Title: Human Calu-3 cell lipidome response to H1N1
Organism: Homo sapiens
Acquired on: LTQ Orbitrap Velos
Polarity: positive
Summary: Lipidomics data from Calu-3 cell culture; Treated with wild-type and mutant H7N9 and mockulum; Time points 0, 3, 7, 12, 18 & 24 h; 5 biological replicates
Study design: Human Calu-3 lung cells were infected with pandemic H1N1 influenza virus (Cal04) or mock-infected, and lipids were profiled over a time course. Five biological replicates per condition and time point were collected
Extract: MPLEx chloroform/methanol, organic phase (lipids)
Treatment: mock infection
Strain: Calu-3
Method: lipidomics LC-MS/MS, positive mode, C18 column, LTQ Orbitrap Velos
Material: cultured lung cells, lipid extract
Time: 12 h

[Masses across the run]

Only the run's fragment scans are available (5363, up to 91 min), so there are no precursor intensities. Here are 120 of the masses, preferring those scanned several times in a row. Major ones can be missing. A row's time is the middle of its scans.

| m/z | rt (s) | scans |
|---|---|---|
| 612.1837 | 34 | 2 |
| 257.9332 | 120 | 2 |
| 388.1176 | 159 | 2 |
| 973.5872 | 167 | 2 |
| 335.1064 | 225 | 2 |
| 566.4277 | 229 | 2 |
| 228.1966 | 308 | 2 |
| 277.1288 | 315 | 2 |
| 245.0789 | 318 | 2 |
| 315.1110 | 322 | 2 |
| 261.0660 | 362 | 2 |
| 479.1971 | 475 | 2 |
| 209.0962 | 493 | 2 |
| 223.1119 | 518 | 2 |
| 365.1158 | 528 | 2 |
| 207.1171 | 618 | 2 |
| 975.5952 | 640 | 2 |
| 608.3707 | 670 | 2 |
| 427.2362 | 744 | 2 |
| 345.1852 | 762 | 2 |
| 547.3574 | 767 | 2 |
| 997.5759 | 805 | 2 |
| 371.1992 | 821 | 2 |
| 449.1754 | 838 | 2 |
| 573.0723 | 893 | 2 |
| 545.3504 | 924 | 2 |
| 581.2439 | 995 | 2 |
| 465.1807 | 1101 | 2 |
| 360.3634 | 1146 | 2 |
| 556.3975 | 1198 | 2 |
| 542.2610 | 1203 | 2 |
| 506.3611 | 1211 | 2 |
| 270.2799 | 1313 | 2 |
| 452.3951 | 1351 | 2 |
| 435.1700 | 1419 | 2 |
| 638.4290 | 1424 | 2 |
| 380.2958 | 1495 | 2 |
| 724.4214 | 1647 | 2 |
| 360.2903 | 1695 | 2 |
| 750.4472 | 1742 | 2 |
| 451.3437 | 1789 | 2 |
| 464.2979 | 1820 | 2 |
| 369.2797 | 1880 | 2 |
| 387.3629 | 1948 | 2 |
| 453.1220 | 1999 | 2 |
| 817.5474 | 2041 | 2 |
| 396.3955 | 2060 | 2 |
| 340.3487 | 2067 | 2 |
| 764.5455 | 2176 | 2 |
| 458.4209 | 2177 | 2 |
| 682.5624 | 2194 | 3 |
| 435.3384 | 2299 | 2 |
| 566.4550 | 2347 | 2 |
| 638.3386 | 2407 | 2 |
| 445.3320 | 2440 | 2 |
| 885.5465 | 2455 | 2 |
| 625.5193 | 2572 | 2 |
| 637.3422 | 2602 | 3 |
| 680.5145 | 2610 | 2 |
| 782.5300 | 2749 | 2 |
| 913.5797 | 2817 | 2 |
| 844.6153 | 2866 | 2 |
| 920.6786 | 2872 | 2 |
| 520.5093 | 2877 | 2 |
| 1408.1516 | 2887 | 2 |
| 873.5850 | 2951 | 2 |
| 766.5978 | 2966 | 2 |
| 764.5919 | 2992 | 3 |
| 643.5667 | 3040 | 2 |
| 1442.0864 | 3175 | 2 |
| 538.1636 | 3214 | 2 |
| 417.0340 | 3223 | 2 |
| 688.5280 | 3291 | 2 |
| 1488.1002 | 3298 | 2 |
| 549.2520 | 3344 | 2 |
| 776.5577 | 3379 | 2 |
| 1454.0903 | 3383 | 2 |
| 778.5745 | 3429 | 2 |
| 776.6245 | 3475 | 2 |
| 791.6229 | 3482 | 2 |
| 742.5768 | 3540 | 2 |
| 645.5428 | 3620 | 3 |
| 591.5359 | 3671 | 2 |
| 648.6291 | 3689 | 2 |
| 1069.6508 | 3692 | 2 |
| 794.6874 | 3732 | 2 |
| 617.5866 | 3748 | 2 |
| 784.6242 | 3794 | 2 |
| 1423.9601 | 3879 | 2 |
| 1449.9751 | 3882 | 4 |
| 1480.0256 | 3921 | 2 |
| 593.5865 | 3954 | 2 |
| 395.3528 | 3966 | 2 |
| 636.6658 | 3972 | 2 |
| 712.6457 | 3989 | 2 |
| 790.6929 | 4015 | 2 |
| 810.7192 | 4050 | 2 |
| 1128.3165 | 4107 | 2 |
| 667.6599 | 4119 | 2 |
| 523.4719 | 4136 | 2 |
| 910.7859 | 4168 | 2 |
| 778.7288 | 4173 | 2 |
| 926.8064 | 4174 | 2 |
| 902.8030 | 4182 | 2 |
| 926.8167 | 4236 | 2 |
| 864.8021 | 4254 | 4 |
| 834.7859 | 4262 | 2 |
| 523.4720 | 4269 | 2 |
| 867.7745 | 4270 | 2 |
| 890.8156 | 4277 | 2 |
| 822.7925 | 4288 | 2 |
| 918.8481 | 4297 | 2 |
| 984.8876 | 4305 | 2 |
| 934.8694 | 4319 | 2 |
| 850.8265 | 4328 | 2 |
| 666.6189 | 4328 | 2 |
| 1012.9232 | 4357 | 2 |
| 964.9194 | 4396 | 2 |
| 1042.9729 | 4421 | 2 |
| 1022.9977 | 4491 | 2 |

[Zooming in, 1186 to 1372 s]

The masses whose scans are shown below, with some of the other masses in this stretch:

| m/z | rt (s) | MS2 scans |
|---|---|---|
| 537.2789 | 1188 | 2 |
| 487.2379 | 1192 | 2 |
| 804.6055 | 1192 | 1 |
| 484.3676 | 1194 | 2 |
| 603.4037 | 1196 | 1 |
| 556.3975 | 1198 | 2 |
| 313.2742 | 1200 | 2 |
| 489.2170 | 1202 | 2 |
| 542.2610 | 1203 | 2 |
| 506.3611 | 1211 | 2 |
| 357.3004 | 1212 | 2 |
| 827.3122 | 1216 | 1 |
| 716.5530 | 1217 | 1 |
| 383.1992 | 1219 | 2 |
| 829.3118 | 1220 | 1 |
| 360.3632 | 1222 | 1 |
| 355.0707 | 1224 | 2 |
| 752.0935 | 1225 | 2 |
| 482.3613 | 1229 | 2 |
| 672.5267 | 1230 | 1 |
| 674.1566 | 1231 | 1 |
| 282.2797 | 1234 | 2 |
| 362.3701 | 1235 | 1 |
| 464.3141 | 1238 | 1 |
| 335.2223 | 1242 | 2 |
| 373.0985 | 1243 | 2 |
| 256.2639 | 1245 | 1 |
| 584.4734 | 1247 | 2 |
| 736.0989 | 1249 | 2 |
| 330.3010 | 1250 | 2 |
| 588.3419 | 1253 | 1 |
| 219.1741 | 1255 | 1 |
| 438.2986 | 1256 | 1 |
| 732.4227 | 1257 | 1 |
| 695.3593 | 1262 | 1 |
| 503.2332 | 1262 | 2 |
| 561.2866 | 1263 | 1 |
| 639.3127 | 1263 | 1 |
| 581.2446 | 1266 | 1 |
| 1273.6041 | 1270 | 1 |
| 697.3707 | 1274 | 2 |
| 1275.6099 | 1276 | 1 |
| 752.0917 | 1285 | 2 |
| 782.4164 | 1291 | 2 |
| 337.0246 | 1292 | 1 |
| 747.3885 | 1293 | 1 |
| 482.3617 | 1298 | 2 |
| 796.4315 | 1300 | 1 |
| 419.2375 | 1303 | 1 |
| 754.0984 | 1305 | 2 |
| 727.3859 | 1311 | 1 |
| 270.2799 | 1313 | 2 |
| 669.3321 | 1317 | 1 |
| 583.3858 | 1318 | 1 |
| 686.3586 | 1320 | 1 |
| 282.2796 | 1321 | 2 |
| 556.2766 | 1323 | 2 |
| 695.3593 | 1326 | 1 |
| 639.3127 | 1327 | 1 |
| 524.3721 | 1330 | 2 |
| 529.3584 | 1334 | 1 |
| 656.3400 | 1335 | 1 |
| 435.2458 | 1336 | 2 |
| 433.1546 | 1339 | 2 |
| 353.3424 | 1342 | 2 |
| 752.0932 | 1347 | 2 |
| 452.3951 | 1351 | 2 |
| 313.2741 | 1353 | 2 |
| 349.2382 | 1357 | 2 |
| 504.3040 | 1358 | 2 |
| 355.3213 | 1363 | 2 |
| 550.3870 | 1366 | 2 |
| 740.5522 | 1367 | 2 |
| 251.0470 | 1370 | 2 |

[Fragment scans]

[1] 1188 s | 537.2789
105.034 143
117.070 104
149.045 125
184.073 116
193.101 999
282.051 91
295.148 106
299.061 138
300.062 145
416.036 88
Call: By mass alone: 117.070 C9H9+.

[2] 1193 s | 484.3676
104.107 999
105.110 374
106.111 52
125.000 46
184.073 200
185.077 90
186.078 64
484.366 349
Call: Tentatively the lipid LPC O-16:0 (C24H52NO6P, [M+H]+). What was isolated is the M+2 isotope of that ion.

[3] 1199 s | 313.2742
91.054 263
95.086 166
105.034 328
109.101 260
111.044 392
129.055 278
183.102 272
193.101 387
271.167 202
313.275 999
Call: Composition C19H37O3+; not identified further. A better scan would help confirm this.

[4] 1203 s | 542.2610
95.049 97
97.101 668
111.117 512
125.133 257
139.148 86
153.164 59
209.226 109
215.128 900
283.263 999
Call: Formula candidates: C26H40NO11+, score 0.81. Top candidate: [M+NH4]+ of C26H36O11. If C26H40NO11+: assigned product ions: 283.263 C18H35O2+, 215.128 C11H19O4+, 209.226 C15H29+, 153.164 C11H21+, 139.148 C10H19+, 125.133 C9H17+, 111.117 C8H15+, 97.101 C7H13+, 95.049 C6H7O+.

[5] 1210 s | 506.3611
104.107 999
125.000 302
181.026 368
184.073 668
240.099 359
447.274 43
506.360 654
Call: Tentatively the lipid LPC O-18:2 (C26H52NO6P, [M+H]+).
Annotated peaks:
- m/z 104.107 C5H14NO+
- m/z 125.000 C2H6O4P+
- m/z 181.026 C5H10O5P+
- m/z 184.073 C5H15NO4P+
- m/z 240.099 C8H19NO5P+
- m/z 506.360 C26H53NO6P+ (precursor)

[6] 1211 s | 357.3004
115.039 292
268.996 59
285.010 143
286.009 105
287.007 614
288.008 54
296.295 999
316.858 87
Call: Tentative composition C21H41O4+. A better scan would help confirm this.

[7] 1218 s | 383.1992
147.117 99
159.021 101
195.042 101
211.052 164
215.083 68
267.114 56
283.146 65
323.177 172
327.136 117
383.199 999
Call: Neutral losses: C4H8 to 327.136, C2H4O2 to 323.177. By mass alone: 147.117 C11H15+.

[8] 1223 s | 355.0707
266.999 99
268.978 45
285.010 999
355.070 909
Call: Likely siloxane background ion.

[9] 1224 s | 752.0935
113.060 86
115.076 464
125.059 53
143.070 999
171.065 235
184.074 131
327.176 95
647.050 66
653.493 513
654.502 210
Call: By mass alone: 143.070 C7H11O3+, 115.076 C6H11O2+, 113.060 C6H9O2+.

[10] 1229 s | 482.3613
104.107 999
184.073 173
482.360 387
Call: Probably LPC O-16:0, C24H52NO6P, as [M+H]+.
Annotated peaks:
- m/z 104.107 C5H14NO+
- m/z 184.073 C5H15NO4P+
- m/z 482.360 C24H53NO6P+ (precursor)

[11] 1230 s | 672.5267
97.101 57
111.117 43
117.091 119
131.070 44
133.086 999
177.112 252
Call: C34H74NO11+; most likely C34H70O11 as [M+NH4]+. No structure assigned.
Ranked candidates for C34H70O11 [M+NH4]+:
- CCCCCCCCCCCCCCOCCOCCOCCOCCOCCOCCOCCOCCOCCOCCO, p=0.49
- none of these, p=0.51
Annotated peaks:
- m/z 97.101 C7H13+
- m/z 111.117 C8H15+
- m/z 117.091 C6H13O2+
- m/z 131.070 C6H11O3+
- m/z 133.086 C6H13O3+
- m/z 177.112 C8H17O4+

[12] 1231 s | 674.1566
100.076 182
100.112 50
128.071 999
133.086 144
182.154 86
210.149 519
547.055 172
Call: Level 4: C27H32NO19+.
Annotated peaks:
- m/z 133.086 C6H13O3+
- m/z 182.154 C11H20NO+
- m/z 210.149 C12H20NO2+
- m/z 547.055 C20H19O18+

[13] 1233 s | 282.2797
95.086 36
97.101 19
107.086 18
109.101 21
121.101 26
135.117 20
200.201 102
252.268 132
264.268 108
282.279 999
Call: Composition C18H36NO+; not identified further.
Annotated peaks:
- m/z 95.086 C7H11+
- m/z 97.101 C7H13+
- m/z 107.086 C8H11+
- m/z 109.101 C8H13+
- m/z 121.101 C9H13+
- m/z 135.117 C10H15+
- m/z 200.201 C12H26NO+ (C6H10 lost)
- m/z 252.268 C17H34N+ (CH2O lost)
- m/z 264.268 C18H34N+ (H2O lost)
- m/z 282.279 C18H36NO+ (precursor)

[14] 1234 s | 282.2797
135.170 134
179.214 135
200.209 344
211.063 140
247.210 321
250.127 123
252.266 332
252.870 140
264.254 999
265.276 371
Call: Tentative composition C18H36NO+.

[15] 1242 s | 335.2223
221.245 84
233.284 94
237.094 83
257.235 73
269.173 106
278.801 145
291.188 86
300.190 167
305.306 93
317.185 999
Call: Composition C20H31O4+; not identified further. A better scan would help confirm this.

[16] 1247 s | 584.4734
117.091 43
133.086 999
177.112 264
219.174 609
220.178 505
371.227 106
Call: C30H66NO9+; most likely C30H62O9 as [M+NH4]+. No structure assigned.
Ranked candidates for C30H62O9 [M+NH4]+:
- CCCCCCCCCCCCCCOCCOCCOCCOCCOCCOCCOCCOCCO, p=0.50
- none of these, p=0.50
Annotated peaks:
- m/z 117.091 C6H13O2+
- m/z 133.086 C6H13O3+
- m/z 177.112 C8H17O4+
- m/z 219.174 C15H23O+
- m/z 371.227 C16H35O9+

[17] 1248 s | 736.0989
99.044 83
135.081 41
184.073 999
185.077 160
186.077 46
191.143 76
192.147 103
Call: By mass alone: 99.044 C5H7O2+. Formula candidates: C22H32N3O21P2+, score 0.29.

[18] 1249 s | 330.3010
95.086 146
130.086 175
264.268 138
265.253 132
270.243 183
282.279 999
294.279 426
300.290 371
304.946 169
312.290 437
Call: C19H40NO3+; most likely C19H39NO3 as [M+H]+. No structure assigned.
Annotated peaks:
- m/z 95.086 C7H11+
- m/z 130.086 C6H12NO2+
- m/z 264.268 C18H34N+
- m/z 265.253 C18H33O+
- m/z 270.243 C16H32NO2+ (C3H8O lost)
- m/z 282.279 C18H36NO+ (CH4O2 lost)
- m/z 294.279 C19H36NO+ (2 H2O lost)
- m/z 300.290 C18H38NO2+ (CH2O lost)
- m/z 312.290 C19H38NO2+ (H2O lost)

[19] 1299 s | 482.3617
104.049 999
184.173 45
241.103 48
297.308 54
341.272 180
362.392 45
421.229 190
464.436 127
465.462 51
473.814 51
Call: Probably LPC O-16:0, C24H52NO6P, as [M+H]+. A better scan would help confirm this.
Annotated peaks:
- m/z 104.049 C7H6N+

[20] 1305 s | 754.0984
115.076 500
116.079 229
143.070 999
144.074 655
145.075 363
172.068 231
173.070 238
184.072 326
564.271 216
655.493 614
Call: By mass alone: 143.070 C7H11O3+, 115.076 C6H11O2+.

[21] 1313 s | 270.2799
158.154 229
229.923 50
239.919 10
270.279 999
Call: Composition C17H36NO+; not identified further.
Annotated peaks:
- m/z 158.154 C9H20NO+
- m/z 270.279 C17H36NO+ (precursor)

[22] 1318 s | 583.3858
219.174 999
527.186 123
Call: Formula candidates: C32H55O9+, score 0.13.

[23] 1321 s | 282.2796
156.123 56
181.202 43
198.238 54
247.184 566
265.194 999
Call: Composition C18H36NO+; not identified further. A better scan would help confirm this. Much of the strong signal is not assigned to this ion.

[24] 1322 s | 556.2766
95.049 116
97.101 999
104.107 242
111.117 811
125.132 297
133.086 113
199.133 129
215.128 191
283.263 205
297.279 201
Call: Formula candidates: C27H42NO11+, score 0.78. If C27H42NO11+: assigned ions: 297.279 C19H37O2+, 283.263 C18H35O2+, 215.128 C11H19O4+, 199.133 C11H19O3+, 133.086 C6H13O3+, 125.132 C9H17+, 111.117 C8H15+, 97.101 C7H13+, 95.049 C6H7O+.

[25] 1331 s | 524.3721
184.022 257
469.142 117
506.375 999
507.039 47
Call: Composition C26H55NO7P+; not identified further. A better scan would help confirm this. Much of the strong signal is not assigned to this ion.

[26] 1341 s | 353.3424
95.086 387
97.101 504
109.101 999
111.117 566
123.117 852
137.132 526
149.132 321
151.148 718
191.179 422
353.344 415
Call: C23H45O2+; most likely C23H44O2 as [M+H]+. No structure assigned.
Annotated peaks:
- m/z 95.086 C7H11+
- m/z 97.101 C7H13+
- m/z 109.101 C8H13+
- m/z 111.117 C8H15+
- m/z 123.117 C9H15+
- m/z 137.132 C10H17+
- m/z 149.132 C11H17+
- m/z 151.148 C11H19+
- m/z 191.179 C14H23+
- m/z 353.344 C23H45O2+ (precursor)

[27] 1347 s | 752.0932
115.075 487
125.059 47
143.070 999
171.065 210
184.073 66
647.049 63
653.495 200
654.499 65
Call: By mass alone: 143.070 C7H11O3+, 115.075 C6H11O2+.

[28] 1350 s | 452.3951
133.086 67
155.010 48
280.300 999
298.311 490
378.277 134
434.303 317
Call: Tentative composition C24H54NO6+. Much of the strong signal is not assigned to this ion.

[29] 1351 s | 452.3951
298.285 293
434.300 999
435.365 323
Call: Tentative composition C24H54NO6+. A better scan would help confirm this. Much of the strong signal is not assigned to this ion.

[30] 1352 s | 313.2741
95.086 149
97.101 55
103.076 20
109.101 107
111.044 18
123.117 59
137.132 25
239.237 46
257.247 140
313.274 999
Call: Probably MG 16:0, C19H38O4, as [M+H-H2O]+.
Annotated peaks:
- m/z 95.086 C7H11+
- m/z 97.101 C7H13+
- m/z 103.076 C5H11O2+
- m/z 109.101 C8H13+
- m/z 111.044 C6H7O2+
- m/z 123.117 C9H15+
- m/z 137.132 C10H17+
- m/z 239.237 C16H31O+ (C3H6O2 lost)
- m/z 257.247 C16H33O2+ (C3H4O lost)
- m/z 313.274 C19H37O3+ (precursor)

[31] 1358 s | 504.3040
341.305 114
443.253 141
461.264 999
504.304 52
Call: Lipid LPE 18:0 (C23H48NO7P, [M+Na]+), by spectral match. The spectrum gives chain length, not branching or attachment site.
Annotated peaks:
- m/z 341.305 C21H41O3+
- m/z 443.253 C21H41NaO6P+ (C2H7NO lost)
- m/z 461.264 C21H43NaO7P+ (C2H5N lost)
- m/z 504.304 C23H48NNaO7P+ (precursor)

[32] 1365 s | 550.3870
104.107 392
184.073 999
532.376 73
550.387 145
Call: lysophosphatidylcholine; LPC 20:1; C28H56NO7P; [M+H]+.
Annotated peaks:
- m/z 104.107 C5H14NO+
- m/z 184.073 C5H15NO4P+
- m/z 532.376 C28H55NO6P+ (H2O lost)
- m/z 550.387 C28H57NO7P+ (precursor)

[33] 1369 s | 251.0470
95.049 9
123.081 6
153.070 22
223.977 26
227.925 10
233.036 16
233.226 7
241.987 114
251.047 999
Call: Likely inorganic or metal-containing ion.

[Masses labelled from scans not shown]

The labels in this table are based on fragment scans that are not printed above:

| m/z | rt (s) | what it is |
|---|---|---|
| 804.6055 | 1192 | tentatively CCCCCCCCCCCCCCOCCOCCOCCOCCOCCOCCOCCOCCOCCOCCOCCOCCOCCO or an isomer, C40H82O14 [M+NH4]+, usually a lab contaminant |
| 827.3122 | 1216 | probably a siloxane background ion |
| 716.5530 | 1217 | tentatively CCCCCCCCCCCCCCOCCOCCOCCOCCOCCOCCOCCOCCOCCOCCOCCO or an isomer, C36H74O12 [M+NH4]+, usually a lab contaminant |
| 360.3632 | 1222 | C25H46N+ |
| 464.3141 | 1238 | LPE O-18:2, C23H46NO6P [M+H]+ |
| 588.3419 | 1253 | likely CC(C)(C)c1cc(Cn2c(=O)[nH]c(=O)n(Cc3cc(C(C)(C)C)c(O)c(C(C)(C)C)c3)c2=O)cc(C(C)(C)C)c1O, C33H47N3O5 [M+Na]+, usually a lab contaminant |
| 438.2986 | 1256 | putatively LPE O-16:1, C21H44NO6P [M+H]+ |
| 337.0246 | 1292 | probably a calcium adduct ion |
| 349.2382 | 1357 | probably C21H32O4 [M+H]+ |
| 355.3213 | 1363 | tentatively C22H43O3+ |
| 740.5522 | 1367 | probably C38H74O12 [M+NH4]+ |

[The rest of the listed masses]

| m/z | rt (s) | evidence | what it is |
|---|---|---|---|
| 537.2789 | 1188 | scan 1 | not assigned |
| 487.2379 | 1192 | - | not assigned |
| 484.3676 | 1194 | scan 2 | perhaps an isotope peak of C24H53NO6P+ |
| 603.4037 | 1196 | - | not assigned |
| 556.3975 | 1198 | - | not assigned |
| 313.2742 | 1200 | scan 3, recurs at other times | probably C19H37O3+ (perhaps background, or a peak's tail) |
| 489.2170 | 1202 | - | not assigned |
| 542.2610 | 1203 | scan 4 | not assigned |
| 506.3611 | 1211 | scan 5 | tentatively LPC O-18:2, C26H52NO6P [M+H]+ |
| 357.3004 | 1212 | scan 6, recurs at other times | tentatively C21H41O4+ (perhaps background, or a peak's tail) |
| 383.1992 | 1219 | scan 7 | not assigned |
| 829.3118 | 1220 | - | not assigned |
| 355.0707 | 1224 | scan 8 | probably a siloxane background ion |
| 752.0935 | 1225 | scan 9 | not assigned |
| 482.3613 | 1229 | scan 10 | likely LPC O-16:0, C24H52NO6P [M+H]+ |
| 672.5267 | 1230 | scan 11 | probably C34H70O11 [M+NH4]+ |
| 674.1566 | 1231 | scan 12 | C27H32NO19+ |
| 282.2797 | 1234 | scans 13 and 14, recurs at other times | C18H36NO+ (perhaps background, or a peak's tail) |
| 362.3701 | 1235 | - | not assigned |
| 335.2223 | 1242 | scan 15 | probably C20H31O4+ |
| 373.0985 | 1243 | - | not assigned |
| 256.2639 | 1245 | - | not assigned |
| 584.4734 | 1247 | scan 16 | probably C30H62O9 [M+NH4]+ |
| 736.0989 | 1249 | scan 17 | not assigned |
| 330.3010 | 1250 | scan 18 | probably C19H39NO3 [M+H]+ |
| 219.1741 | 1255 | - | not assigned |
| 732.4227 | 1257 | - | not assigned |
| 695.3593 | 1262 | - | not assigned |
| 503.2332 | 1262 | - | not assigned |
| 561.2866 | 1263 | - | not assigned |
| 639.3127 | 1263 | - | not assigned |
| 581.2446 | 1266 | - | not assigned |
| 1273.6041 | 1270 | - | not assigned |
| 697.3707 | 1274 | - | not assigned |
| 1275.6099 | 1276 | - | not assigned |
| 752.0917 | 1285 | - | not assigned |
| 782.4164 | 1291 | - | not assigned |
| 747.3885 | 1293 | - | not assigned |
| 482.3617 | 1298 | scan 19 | likely LPC O-16:0, C24H52NO6P [M+H]+ |
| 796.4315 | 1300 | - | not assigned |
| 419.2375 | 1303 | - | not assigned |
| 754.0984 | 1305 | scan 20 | not assigned |
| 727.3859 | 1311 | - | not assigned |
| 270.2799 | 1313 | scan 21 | C17H36NO+ |
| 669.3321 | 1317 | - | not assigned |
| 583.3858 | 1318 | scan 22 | not assigned |
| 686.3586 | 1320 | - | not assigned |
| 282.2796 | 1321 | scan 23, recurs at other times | probably C18H36NO+ (the spectrum may be mixed) (perhaps background, or a peak's tail) |
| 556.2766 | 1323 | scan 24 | not assigned |
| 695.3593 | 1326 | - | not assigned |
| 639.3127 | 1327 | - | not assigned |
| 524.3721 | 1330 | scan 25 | probably C26H55NO7P+ (the spectrum may be mixed) |
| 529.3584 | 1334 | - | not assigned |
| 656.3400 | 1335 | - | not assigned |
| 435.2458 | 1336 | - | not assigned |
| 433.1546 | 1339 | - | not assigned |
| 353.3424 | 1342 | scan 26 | probably C23H44O2 [M+H]+ |
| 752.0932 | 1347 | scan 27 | not assigned |
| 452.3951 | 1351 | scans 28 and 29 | tentatively C24H54NO6+ (the spectrum may be mixed) |
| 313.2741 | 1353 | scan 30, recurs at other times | likely MG 16:0, C19H38O4 [M+H-H2O]+ (perhaps background, or a peak's tail) |
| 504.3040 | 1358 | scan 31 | putatively LPE 18:0, C23H48NO7P [M+Na]+ |
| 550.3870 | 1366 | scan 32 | LPC 20:1, C28H56NO7P [M+H]+ |
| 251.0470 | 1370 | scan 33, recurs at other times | probably an inorganic or metal-containing ion (perhaps background, or a peak's tail) |